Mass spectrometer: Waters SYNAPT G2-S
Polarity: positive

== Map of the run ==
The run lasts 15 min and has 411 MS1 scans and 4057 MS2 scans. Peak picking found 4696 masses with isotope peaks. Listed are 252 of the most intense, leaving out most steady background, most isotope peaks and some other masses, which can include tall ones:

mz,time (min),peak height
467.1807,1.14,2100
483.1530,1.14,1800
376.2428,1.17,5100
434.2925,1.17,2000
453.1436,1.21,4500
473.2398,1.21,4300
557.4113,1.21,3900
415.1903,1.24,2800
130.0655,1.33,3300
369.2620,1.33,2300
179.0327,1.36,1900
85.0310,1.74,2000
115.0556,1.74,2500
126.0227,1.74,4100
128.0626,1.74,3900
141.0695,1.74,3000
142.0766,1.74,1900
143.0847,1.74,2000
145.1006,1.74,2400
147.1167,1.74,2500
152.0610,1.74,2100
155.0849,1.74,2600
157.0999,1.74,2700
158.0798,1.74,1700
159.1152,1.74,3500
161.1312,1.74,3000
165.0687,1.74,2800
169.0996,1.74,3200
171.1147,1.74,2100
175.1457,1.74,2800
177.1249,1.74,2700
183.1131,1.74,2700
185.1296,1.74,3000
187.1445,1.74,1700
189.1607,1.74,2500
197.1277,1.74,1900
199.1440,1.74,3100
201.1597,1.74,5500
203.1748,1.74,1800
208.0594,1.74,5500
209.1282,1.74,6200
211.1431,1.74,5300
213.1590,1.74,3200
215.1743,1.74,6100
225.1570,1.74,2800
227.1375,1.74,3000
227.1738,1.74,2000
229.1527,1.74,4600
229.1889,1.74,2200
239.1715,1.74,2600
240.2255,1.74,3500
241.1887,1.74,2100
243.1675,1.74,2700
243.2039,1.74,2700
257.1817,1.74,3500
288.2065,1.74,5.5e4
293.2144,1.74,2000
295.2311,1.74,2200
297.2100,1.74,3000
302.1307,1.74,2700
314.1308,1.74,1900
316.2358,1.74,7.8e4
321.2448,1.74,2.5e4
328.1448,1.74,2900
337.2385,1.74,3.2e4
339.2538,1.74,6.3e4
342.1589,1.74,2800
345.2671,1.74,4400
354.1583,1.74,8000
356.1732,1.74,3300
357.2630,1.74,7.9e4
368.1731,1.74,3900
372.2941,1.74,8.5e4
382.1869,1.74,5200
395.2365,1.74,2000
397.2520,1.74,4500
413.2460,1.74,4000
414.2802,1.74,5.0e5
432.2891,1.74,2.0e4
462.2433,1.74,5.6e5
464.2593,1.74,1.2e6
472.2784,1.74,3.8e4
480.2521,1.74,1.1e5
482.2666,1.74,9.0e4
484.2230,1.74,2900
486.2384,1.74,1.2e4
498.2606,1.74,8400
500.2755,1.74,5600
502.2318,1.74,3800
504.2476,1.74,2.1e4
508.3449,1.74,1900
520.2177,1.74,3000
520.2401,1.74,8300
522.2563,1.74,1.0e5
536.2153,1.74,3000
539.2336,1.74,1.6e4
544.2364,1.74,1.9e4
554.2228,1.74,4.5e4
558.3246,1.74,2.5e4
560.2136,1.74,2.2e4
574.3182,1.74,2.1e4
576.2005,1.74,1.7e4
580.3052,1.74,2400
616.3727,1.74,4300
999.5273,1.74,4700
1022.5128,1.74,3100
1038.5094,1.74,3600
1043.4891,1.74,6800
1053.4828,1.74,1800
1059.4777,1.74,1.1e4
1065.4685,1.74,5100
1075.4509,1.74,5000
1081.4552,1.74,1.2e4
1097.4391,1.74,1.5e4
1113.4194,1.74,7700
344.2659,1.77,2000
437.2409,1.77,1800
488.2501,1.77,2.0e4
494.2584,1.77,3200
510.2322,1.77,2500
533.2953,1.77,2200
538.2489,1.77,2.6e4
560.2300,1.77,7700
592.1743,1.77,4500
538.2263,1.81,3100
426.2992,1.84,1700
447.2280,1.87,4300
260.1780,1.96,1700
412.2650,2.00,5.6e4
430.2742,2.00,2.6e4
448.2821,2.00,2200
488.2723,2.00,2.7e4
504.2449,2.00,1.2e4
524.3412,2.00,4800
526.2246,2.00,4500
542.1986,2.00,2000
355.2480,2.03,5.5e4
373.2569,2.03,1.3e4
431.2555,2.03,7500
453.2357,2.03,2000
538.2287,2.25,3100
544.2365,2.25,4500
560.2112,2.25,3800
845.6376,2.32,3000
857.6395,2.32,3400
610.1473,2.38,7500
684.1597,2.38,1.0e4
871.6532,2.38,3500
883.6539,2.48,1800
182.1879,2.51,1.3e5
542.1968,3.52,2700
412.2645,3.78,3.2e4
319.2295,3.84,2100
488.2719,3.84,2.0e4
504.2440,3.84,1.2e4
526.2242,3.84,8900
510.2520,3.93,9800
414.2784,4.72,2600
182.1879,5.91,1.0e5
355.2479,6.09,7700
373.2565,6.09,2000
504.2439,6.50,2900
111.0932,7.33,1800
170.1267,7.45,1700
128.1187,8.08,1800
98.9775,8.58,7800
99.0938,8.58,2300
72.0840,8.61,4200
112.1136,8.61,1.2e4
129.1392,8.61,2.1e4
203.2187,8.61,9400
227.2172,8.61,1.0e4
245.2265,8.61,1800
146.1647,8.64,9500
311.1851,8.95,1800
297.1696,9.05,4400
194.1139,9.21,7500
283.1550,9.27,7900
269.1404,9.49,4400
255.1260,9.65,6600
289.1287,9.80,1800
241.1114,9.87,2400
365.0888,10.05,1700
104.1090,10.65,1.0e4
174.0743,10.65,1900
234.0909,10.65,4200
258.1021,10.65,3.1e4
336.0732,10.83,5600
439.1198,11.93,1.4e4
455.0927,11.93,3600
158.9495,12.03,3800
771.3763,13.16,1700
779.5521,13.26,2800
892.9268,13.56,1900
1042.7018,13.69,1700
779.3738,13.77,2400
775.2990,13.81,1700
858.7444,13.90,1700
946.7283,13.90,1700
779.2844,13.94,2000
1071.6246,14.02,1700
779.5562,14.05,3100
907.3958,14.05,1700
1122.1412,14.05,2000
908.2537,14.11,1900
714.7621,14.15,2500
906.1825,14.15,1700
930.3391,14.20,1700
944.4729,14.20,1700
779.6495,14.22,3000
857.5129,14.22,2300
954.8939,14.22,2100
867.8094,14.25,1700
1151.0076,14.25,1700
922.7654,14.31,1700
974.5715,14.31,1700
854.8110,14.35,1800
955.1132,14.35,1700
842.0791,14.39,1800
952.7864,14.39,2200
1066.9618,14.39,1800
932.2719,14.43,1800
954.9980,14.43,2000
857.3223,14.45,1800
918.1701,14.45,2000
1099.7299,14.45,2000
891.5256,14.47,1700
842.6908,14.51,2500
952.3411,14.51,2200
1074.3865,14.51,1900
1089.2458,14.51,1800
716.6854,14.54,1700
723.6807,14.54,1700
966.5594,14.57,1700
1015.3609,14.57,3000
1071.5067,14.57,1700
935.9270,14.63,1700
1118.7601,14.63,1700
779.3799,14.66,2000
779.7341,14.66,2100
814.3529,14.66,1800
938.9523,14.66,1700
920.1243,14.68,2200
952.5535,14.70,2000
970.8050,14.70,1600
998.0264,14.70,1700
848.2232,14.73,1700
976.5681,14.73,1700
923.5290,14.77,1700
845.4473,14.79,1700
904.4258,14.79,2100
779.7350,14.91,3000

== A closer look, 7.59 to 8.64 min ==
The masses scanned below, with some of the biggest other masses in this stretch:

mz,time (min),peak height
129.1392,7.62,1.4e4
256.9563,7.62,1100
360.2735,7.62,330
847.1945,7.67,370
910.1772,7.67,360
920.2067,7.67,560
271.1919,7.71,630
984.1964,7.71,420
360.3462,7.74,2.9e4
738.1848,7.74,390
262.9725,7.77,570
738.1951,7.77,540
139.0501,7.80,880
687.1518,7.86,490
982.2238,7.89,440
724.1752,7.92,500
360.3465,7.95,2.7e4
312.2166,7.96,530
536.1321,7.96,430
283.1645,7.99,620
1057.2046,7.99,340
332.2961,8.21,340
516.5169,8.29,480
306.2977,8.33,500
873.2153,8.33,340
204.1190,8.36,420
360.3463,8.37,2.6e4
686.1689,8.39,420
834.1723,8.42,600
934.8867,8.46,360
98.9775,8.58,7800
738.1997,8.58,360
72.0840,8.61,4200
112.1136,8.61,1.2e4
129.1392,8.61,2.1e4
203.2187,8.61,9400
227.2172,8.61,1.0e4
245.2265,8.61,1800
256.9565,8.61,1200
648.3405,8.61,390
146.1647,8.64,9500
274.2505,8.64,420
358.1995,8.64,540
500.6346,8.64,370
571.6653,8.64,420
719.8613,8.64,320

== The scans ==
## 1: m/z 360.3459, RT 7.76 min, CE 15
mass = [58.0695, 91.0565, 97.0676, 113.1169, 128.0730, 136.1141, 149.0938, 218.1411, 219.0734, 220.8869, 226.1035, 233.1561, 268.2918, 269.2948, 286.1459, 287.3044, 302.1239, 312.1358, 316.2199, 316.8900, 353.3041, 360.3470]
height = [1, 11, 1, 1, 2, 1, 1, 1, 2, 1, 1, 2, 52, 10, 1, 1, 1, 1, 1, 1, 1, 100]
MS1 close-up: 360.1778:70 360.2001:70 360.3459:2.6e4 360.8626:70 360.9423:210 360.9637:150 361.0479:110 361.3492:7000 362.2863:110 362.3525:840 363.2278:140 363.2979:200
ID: Best ion formula, uncertain: C21H46NO3+. This spectrum alone may not be enough to confirm it.

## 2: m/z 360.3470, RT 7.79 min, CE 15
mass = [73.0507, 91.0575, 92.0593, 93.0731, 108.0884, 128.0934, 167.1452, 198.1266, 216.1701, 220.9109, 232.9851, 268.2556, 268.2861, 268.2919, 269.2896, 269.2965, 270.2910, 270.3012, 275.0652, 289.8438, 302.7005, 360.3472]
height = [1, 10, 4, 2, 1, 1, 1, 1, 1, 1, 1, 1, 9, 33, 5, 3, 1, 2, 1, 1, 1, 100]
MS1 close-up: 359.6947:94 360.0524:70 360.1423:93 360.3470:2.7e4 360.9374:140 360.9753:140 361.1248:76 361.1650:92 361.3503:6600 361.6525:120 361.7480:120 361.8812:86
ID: Best ion formula, uncertain: C21H46NO3+. This spectrum alone may not be enough to confirm it.

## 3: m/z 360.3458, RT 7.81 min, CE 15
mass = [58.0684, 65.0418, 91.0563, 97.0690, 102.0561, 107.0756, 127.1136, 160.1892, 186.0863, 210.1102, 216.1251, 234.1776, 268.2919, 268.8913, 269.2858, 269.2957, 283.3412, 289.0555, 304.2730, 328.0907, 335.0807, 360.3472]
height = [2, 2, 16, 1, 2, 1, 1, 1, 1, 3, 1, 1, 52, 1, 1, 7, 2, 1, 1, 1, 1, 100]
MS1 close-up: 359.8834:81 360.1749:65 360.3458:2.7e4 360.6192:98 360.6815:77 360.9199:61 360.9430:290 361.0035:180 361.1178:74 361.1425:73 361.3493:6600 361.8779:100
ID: Best ion formula, uncertain: C21H46NO3+. This spectrum alone may not be enough to confirm it.

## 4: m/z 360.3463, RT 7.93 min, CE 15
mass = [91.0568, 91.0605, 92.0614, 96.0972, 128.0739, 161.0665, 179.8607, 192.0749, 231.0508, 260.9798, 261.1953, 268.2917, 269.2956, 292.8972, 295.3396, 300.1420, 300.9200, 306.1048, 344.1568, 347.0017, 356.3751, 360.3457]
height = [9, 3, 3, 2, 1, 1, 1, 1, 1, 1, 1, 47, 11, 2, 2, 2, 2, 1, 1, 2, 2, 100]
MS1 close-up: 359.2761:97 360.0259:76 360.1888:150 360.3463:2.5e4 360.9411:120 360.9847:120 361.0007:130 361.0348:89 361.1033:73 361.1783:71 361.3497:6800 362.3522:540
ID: Best ion formula, uncertain: C21H46NO3+. This spectrum alone may not be enough to confirm it.

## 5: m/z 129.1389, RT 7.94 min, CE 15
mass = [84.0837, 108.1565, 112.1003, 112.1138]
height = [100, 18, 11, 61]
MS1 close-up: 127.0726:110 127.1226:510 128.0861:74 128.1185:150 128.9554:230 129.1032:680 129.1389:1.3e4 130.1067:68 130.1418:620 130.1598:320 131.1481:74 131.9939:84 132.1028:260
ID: Best ion formula, uncertain: C7H17N2+. Much of the strong signal is not assigned to this ion.

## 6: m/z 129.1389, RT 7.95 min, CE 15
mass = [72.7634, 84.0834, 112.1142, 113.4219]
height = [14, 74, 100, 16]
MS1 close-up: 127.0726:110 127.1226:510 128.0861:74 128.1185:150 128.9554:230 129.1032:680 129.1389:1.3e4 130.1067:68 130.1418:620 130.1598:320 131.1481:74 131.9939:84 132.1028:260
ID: Composition C7H17N2+; not identified further. This scan alone may not settle the call. Much of the strong signal is not assigned to this ion.

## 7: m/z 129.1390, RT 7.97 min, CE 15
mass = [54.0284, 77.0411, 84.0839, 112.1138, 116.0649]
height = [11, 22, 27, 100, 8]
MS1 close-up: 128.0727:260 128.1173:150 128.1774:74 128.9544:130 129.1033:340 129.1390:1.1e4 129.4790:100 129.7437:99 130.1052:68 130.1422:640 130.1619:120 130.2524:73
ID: Best ion formula, uncertain: C7H17N2+.

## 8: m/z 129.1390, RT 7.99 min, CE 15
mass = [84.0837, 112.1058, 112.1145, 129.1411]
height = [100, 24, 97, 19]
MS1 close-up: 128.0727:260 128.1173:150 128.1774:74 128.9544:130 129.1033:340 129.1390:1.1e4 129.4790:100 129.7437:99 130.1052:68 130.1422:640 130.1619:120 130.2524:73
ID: Composition C7H17N2+; not identified further. This scan alone may not settle the call. Much of the strong signal is not assigned to this ion.

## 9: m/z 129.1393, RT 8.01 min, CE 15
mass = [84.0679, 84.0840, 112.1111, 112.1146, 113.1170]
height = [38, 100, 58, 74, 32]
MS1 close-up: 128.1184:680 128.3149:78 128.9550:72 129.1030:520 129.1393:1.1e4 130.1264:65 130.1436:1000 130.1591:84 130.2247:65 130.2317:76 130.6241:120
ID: Best ion formula, uncertain: C7H17N2+.

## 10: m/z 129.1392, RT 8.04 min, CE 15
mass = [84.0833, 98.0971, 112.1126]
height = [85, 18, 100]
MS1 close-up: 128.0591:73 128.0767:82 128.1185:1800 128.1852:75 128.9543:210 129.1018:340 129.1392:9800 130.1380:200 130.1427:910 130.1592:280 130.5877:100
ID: Ion C7H17N2+, likely [M+H]+ of C7H16N2; structure open.
Assigned peaks: 98.0971 = C6H12N+ loss of CH5N; 112.1126 = C7H14N+ loss of NH3

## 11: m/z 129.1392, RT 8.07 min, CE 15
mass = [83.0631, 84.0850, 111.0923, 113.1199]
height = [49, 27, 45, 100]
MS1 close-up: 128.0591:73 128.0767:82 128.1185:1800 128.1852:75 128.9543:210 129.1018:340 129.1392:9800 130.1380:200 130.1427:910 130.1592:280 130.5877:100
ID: Best ion formula, uncertain: C7H17N2+. Much of the strong signal is not assigned to this ion.

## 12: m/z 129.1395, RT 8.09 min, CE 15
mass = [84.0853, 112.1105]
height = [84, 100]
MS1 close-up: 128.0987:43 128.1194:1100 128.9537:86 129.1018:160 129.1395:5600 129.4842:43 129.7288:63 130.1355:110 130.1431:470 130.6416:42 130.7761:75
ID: Ion C7H17N2+, likely [M+H]+ of C7H16N2; structure open.
Assigned peaks: 112.1105 = C7H14N+ loss of NH3

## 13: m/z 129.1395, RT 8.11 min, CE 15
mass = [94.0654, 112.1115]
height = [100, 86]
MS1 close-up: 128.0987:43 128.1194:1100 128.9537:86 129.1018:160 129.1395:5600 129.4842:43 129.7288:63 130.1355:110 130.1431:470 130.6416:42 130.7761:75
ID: Composition C7H17N2+; not identified further. This scan alone may not settle the call. Much of the strong signal is not assigned to this ion.

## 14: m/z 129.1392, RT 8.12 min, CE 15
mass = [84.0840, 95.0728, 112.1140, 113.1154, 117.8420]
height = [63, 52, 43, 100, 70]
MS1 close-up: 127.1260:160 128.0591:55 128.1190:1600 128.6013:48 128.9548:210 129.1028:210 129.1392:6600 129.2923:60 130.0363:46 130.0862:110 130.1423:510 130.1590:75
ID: Composition C7H17N2+; not identified further. This scan alone may not settle the call. Much of the strong signal is not assigned to this ion.

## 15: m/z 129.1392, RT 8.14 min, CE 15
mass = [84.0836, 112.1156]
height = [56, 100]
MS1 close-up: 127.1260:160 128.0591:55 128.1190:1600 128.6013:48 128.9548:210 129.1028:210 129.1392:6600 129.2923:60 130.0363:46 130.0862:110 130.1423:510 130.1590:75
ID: Composition C7H17N2+; not identified further. This scan alone may not settle the call.

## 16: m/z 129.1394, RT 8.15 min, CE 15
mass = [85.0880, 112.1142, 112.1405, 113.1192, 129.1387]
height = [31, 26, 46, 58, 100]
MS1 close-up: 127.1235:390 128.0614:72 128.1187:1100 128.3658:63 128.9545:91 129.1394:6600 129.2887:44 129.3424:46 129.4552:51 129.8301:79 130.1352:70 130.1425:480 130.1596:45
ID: Best ion formula, uncertain: C7H17N2+.

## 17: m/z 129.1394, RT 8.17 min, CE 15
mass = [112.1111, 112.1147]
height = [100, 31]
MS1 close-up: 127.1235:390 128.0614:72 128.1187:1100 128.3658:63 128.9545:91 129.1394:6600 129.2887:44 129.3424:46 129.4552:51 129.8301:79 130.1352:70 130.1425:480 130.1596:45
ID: Best ion formula, uncertain: C7H17N2+.
Assigned peaks: 112.1111 = C7H14N+ loss of NH3

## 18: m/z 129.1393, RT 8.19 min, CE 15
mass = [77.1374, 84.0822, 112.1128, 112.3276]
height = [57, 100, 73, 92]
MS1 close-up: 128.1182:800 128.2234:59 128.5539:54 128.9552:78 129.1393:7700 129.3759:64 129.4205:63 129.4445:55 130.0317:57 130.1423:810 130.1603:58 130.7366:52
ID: Ion C7H17N2+, likely [M+H]+ of C7H16N2; structure open.
Assigned peaks: 84.0822 = C5H10N+ loss of C2H7N; 112.1128 = C7H14N+ loss of NH3

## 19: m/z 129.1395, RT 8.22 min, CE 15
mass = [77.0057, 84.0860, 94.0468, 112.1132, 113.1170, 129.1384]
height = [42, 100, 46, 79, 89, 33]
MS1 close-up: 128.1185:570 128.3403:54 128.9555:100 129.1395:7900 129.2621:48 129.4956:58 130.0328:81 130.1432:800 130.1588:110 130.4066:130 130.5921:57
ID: Composition C7H17N2+; not identified further. This scan alone may not settle the call. Much of the strong signal is not assigned to this ion.

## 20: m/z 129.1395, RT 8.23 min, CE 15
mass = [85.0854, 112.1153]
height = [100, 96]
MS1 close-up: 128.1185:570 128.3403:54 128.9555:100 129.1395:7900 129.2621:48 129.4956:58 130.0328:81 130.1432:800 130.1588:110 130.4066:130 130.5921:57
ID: Best ion formula, uncertain: C7H17N2+. This scan alone may not settle the call. Much of the strong signal is not assigned to this ion.

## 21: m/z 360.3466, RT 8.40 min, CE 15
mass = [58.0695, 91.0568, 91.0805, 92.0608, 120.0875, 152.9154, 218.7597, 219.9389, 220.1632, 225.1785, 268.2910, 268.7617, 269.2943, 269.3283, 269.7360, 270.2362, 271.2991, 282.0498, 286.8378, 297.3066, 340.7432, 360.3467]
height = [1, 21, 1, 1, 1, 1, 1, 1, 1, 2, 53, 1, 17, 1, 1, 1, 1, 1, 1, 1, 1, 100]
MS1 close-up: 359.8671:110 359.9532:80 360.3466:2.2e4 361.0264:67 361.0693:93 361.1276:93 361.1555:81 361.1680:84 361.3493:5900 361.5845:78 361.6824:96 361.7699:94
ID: Best ion formula, uncertain: C21H46NO3+. This spectrum alone may not be enough to confirm it.

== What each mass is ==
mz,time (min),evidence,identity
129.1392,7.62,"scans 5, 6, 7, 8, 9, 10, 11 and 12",probably C7H16N2 [M+H]+
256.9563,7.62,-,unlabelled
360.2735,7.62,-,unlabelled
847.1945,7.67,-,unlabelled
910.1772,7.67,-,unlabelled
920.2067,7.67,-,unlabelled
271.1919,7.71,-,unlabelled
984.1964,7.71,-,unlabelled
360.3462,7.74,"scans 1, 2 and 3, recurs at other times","tentatively C21H46NO3+ (perhaps background, or a peak's tail)"
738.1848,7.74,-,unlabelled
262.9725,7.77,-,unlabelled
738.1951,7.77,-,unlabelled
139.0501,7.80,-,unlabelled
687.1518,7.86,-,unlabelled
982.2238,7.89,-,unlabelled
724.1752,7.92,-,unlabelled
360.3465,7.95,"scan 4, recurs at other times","tentatively C21H46NO3+ (perhaps background, or a peak's tail)"
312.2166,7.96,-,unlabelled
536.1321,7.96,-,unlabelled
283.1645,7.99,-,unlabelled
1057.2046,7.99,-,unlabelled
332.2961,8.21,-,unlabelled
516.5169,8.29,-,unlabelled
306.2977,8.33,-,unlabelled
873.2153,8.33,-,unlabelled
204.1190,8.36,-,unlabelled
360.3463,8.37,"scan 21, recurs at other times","tentatively C21H46NO3+ (perhaps background, or a peak's tail)"
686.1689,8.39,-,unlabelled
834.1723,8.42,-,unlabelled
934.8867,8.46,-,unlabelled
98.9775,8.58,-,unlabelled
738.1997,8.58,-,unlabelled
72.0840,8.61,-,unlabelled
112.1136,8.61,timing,probably [M+H-NH3]+ of the molecule that gives 129.1392 (C7H16N2)
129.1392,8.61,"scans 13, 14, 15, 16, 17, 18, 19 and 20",probably C7H16N2 [M+H]+
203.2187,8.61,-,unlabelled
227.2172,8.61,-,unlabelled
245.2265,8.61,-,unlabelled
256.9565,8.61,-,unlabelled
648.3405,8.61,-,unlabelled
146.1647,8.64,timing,probably [M+NH4]+ of the molecule that gives 129.1392 (C7H16N2)
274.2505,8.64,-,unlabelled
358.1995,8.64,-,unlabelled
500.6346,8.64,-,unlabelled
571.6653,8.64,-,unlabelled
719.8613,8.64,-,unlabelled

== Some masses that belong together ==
- At 8.61 min, 3 masses probably come from one molecule, C7H16N2: 129.1392 [M+H]+, 146.1647 [M+NH4]+ and 112.1136 [M+H-NH3]+.